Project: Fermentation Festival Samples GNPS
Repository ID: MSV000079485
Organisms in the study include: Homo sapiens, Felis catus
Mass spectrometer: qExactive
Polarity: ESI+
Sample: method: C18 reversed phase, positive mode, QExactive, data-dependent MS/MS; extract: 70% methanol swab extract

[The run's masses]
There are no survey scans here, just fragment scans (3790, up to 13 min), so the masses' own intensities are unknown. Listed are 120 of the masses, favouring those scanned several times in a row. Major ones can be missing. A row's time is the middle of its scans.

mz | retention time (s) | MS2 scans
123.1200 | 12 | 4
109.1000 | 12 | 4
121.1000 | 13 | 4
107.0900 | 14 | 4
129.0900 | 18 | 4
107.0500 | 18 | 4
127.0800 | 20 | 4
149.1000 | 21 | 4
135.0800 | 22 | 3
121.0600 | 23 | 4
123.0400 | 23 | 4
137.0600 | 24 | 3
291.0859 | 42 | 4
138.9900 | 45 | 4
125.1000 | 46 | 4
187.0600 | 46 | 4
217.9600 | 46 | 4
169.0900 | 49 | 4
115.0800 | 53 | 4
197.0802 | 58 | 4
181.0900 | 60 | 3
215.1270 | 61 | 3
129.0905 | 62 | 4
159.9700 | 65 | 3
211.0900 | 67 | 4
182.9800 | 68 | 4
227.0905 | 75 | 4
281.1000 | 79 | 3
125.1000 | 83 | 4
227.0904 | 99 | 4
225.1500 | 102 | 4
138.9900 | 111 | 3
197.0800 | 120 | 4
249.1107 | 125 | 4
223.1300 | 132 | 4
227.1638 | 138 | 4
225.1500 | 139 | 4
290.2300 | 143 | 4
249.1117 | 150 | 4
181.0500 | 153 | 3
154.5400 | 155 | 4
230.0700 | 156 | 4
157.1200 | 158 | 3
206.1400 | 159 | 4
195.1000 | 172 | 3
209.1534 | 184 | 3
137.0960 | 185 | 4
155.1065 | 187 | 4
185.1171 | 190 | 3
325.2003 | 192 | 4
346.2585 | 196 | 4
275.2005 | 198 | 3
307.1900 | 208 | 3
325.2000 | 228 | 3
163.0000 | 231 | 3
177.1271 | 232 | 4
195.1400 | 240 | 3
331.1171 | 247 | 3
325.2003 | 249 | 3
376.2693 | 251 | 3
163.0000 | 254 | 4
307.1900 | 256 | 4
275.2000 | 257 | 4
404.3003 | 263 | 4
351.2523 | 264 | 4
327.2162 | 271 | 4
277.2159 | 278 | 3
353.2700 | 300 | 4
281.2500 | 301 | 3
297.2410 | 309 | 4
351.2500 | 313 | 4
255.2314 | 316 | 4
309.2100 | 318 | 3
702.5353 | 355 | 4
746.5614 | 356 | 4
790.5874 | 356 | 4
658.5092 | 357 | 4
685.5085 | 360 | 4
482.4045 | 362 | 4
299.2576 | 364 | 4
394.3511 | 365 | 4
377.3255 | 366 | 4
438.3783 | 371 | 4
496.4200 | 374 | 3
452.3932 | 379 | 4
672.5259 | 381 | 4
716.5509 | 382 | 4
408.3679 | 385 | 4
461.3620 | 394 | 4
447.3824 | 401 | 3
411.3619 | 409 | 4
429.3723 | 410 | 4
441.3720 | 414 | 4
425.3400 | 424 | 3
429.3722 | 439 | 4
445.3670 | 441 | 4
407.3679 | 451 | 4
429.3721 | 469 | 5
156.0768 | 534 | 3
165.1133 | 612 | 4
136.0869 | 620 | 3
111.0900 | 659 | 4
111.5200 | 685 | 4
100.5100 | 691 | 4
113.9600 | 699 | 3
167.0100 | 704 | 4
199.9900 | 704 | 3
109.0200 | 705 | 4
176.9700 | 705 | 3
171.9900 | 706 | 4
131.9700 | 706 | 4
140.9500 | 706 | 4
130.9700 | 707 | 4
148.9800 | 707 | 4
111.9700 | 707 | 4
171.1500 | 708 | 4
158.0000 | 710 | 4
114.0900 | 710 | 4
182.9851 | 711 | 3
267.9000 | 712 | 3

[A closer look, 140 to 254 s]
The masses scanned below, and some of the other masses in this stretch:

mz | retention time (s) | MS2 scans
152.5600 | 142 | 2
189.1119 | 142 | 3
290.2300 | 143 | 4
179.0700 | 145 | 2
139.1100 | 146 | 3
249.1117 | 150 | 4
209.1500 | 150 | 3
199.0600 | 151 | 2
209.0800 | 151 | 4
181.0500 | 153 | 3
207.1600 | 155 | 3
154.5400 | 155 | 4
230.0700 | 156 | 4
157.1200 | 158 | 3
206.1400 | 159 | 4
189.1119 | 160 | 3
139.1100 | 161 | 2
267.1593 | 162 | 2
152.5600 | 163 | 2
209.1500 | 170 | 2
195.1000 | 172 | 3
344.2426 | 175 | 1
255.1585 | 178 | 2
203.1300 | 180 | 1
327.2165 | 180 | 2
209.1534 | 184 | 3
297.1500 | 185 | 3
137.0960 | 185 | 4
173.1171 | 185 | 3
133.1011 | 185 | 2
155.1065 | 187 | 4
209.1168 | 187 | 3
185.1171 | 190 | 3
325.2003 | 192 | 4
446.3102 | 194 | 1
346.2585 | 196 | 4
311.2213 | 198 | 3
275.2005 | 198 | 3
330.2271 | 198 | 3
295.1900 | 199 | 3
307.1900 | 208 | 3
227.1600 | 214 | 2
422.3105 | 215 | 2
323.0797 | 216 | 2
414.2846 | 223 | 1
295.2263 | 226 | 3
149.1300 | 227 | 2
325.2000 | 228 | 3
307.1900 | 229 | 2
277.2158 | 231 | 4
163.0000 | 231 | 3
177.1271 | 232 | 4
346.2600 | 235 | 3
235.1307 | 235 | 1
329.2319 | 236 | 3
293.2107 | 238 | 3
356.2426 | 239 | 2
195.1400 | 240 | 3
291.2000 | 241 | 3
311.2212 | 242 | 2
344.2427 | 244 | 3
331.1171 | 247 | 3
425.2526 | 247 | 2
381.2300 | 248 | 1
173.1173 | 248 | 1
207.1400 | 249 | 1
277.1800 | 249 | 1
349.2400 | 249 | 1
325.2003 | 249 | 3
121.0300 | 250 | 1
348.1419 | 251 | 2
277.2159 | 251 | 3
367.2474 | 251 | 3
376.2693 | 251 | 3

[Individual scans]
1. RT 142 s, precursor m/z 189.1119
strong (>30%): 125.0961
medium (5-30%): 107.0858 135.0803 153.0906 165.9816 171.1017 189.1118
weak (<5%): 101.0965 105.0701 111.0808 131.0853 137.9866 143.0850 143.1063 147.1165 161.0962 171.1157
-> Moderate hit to Azelaic acid, O=C(O)CCCCCCCC(=O)O; C9H16O4 as [M+H]+. The formula is firmer than the structure.

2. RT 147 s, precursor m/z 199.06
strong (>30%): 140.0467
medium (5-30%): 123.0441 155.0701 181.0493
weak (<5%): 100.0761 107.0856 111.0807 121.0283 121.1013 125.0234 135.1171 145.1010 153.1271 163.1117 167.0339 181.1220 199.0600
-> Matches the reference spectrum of Syringic acid. Formula C9H10O5, ion [M+H]+, structure COc1cc(C(=O)O)cc(OC)c1O. Isomers are not excluded.

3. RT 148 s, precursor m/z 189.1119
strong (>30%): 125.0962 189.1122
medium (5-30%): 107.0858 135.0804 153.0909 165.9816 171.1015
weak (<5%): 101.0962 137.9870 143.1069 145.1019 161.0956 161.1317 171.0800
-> Level 3: C9H16O4 | [M+H]+ | Azelaic acid or isomer | O=C(O)CCCCCCCC(=O)O In shorthand, FA 9:1;O2.

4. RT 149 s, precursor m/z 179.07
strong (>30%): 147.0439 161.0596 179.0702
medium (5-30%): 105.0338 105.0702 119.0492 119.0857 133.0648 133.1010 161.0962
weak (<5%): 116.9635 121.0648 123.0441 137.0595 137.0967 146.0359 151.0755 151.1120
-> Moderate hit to Coniferyl aldehyde, COc1cc(C=CC=O)ccc1O; C10H10O3 as [M+H]+. The formula is firmer than the structure.

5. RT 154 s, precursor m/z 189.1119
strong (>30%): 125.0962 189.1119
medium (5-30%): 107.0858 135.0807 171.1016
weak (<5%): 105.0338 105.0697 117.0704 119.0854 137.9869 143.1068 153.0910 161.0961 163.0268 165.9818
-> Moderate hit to Azelaic acid, O=C(O)CCCCCCCC(=O)O; C9H16O4 as [M+H]+. The formula is firmer than the structure. In shorthand, FA 9:1;O2.

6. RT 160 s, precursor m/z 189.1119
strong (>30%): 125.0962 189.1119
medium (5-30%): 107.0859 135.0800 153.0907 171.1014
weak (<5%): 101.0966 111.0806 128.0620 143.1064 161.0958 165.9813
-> [M+H]+ of C9H16O4. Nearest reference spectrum Azelaic acid, O=C(O)CCCCCCCC(=O)O; the fit is partial, so an isomer is as likely.

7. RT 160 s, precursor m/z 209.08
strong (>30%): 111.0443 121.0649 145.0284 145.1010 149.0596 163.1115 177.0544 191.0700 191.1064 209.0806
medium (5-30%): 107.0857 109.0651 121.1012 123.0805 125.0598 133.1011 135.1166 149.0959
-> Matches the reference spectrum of Genipin. Formula C11H14O5, ion [M+H-H2O]+, structure COC(=O)C1=COC(O)C2C(CO)=CCC12.

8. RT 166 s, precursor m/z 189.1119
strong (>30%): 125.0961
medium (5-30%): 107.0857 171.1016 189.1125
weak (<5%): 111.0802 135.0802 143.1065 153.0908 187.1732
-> Tentative: Azelaic acid (C9H16O4, [M+H]+), OC(=O)CCCCCCCC(=O)O, or a close isomer. Lipid shorthand: FA 9:1;O2.

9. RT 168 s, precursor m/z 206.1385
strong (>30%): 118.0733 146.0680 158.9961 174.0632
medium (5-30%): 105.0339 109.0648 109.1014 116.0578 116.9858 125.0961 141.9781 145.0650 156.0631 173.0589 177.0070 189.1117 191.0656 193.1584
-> Formula: undetermined. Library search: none.

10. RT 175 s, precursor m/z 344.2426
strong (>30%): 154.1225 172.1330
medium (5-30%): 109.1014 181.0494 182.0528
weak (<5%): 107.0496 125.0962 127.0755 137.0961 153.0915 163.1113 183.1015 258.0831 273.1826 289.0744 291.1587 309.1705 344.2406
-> Fragments with one fitting formula: 172.1330 C9H18NO2+, 154.1225 C9H16NO+, 109.1014 C8H13+. Formula: undetermined. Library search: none.

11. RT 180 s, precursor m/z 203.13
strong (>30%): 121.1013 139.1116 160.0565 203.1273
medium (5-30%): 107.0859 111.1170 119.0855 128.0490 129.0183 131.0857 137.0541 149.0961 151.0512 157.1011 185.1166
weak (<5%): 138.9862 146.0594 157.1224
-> Fragments with one fitting formula: 157.1011 C12H13+, 149.0961 C10H13O+, 131.0857 C10H11+, 128.0490 C9H6N+, 111.1170 C8H15+. Formula: undetermined. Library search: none.

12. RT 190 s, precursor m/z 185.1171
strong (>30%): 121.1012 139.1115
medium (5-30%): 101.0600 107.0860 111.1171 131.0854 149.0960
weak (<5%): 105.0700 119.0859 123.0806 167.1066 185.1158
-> [M+H-H2O]+ of Sebacic acid (C10H18O4); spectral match. O=C(O)CCCCCCCCC(=O)O Shorthand FA 10:1;O2. Stereochemistry is not determined.

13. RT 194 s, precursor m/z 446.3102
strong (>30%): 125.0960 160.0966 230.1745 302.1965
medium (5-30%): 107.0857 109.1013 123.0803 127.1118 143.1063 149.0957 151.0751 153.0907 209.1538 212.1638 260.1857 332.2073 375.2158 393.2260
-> Fragments with one fitting formula: 160.0966 C7H14NO3+, 143.1063 C8H15O2+, 127.1118 C8H15O+, 125.0960 C8H13O+, 107.0857 C8H11+. Formula: undetermined. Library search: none.

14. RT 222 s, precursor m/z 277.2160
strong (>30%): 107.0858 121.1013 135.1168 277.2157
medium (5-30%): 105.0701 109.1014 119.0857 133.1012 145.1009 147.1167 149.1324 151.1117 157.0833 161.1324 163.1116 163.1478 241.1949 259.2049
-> Level 3: C18H28O2 | [M+H]+ | FA 18:4 or isomer. Double-bond position and branching are not determined.

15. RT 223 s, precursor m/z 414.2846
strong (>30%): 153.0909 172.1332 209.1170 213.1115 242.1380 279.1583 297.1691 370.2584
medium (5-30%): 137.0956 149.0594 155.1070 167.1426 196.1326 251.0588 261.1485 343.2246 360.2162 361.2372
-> Fragments with one fitting formula: 172.1332 C9H18NO2+, 155.1070 C9H15O2+. Formula: undetermined. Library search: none.

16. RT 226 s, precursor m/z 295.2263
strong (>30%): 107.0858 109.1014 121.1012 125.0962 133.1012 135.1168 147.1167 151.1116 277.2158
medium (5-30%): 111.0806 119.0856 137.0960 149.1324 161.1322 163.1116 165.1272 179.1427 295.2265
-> Tentative: FA 18:3;O (C18H30O3, [M+H]+). Only the carbons, unsaturation and extra oxygens of the chain are known.

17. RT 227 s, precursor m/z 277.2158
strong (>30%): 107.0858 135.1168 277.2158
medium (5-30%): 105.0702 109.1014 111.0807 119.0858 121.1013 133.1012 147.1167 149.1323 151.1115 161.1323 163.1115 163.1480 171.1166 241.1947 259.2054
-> Level 3: C18H28O2 | [M+H]+ | FA 18:4 or isomer. Double-bond position and branching are not determined.

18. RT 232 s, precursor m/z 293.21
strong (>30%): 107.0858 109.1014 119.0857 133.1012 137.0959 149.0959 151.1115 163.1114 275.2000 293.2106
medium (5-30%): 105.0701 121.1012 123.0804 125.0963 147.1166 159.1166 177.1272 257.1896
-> Level 3: C18H28O3 | [M+H]+ | 8-[3-oxo-2-[(E)-pent-2-enyl]cyclopenten-1-yl]octanoic acid or isomer | CCC=CCC1=C(CCCCCCCC(=O)O)CCC1=O

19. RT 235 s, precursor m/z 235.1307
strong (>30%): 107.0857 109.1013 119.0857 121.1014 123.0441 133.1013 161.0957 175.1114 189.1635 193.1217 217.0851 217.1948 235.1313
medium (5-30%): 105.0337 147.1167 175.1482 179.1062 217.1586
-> Fragments with one fitting formula: 109.1013 C8H13+, 107.0857 C8H11+. Formula: undetermined. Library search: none.

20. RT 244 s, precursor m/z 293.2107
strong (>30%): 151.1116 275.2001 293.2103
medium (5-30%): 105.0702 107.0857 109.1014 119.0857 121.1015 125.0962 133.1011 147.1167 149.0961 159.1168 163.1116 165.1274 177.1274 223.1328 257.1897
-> Formula C18H28O3, ion [M+H]+. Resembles 8-[3-oxo-2-[(E)-pent-2-enyl]cyclopenten-1-yl]octanoic acid (CCC=CCC1=C(CCCCCCCC(=O)O)CCC1=O) but not peak for peak; possibly an isomer.

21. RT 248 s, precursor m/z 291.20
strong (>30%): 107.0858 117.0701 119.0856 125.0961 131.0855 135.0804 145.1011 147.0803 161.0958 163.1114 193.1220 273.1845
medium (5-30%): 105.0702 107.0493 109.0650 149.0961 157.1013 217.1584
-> Formula: undetermined. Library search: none.

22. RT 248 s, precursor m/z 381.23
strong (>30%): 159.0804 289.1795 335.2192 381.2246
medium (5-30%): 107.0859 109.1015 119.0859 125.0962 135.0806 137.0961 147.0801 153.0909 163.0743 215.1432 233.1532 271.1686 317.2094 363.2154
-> Fragments with one fitting formula: 135.0806 C9H11O+, 125.0962 C8H13O+, 119.0859 C9H11+, 109.1015 C8H13+, 107.0859 C8H11+. Formula: undetermined. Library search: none.

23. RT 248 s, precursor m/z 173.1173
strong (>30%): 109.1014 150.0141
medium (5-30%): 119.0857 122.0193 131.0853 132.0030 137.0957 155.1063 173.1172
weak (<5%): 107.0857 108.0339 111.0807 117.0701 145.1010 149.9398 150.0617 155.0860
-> Fragments with one fitting formula: 155.1063 C9H15O2+, 109.1014 C8H13+. Formula: undetermined. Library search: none.

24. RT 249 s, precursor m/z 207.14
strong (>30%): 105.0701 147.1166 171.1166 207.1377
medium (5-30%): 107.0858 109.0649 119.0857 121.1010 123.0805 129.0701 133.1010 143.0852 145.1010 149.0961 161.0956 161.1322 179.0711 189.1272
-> Fragments with one fitting formula: 123.0805 C8H11O+, 119.0857 C9H11+, 109.0649 C7H9O+, 107.0858 C8H11+, 105.0701 C8H9+. Formula: undetermined. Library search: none.

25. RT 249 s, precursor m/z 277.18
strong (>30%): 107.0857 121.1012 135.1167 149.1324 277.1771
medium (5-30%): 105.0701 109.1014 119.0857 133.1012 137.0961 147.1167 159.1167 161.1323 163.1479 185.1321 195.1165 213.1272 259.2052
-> Fragments with one fitting formula: 149.1324 C11H17+, 135.1167 C10H15+, 133.1012 C10H13+, 109.1014 C8H13+, 107.0857 C8H11+. Formula: undetermined. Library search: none.

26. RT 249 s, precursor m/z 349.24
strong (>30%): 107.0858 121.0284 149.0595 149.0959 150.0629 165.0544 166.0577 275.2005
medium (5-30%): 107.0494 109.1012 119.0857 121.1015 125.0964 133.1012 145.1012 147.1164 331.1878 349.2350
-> Fragments with one fitting formula: 149.0959 C10H13O+, 133.1012 C10H13+, 125.0964 C8H13O+, 107.0858 C8H11+, 107.0494 C7H7O+. Formula: undetermined. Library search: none.

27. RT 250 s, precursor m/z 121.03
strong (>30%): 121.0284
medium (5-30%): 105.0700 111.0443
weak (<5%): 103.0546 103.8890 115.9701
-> Formula: undetermined. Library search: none.

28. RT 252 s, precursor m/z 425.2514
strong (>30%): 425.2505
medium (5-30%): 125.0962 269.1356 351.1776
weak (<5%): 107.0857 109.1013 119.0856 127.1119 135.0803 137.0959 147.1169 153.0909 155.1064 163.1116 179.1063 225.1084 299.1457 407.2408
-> Fragments with one fitting formula: 163.1116 C11H15O+, 137.0959 C9H13O+, 127.1119 C8H15O+, 125.0962 C8H13O+, 107.0857 C8H11+. Formula: undetermined. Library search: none.

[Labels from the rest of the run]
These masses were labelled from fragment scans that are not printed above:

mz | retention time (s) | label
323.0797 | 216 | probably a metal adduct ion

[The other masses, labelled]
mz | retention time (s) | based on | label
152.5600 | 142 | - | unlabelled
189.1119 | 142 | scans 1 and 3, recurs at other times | tentatively Azelaic acid or an isomer, C9H16O4 [M+H]+ (perhaps background, or a peak's tail)
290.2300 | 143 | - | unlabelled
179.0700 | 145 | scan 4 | tentatively Coniferyl aldehyde or an isomer, C10H10O3 [M+H]+
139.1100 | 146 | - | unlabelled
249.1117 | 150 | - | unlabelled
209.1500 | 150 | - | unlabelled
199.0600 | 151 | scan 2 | putatively Syringic acid, C9H10O5 [M+H]+
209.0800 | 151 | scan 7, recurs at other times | putatively Genipin, C11H14O5 [M+H-H2O]+ (perhaps background, or a peak's tail)
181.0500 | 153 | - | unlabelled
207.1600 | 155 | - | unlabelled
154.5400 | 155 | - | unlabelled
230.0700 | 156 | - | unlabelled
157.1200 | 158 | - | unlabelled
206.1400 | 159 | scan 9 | unlabelled
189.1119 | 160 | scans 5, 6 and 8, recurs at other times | tentatively Azelaic acid or an isomer, C9H16O4 [M+H]+ (perhaps background, or a peak's tail)
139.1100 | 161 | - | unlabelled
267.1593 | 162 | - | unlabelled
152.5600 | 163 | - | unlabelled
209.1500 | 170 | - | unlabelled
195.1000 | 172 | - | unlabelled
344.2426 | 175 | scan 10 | unlabelled
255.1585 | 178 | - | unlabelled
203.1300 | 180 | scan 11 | unlabelled
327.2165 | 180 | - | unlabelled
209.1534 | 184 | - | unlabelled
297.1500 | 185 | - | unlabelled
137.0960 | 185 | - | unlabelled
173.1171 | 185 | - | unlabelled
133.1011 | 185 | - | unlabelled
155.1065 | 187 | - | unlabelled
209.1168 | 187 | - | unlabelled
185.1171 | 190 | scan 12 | putatively Sebacic acid, C10H18O4 [M+H-H2O]+
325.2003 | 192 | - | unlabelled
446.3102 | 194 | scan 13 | unlabelled
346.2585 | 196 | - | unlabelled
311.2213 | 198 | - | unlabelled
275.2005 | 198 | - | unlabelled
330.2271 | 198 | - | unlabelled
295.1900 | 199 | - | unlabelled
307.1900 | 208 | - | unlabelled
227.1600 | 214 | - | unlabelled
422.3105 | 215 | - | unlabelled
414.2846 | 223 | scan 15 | unlabelled
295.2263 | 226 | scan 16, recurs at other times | tentatively FA 18:3;O or an isomer, C18H30O3 [M+H]+ (perhaps background, or a peak's tail)
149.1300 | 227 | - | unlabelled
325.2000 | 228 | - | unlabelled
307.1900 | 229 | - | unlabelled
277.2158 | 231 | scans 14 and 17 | tentatively FA 18:4 or an isomer, C18H28O2 [M+H]+
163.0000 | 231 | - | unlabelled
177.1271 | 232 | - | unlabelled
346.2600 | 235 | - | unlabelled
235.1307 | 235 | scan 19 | unlabelled
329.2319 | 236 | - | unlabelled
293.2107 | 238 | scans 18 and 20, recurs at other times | tentatively 8-[3-oxo-2-[(E)-pent-2-enyl]cyclopenten-1-yl]octanoic acid or an isomer, C18H28O3 [M+H]+ (perhaps background, or a peak's tail)
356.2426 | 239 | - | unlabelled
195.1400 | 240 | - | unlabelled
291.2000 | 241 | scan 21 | unlabelled
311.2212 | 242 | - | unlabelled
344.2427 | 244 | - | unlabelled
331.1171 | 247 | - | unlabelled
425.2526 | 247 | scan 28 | unlabelled
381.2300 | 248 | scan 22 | unlabelled
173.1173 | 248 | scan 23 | unlabelled
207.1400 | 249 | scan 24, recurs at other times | unlabelled (perhaps background, or a peak's tail)
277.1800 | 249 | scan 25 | unlabelled
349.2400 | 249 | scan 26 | unlabelled
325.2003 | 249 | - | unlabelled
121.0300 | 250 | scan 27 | unlabelled
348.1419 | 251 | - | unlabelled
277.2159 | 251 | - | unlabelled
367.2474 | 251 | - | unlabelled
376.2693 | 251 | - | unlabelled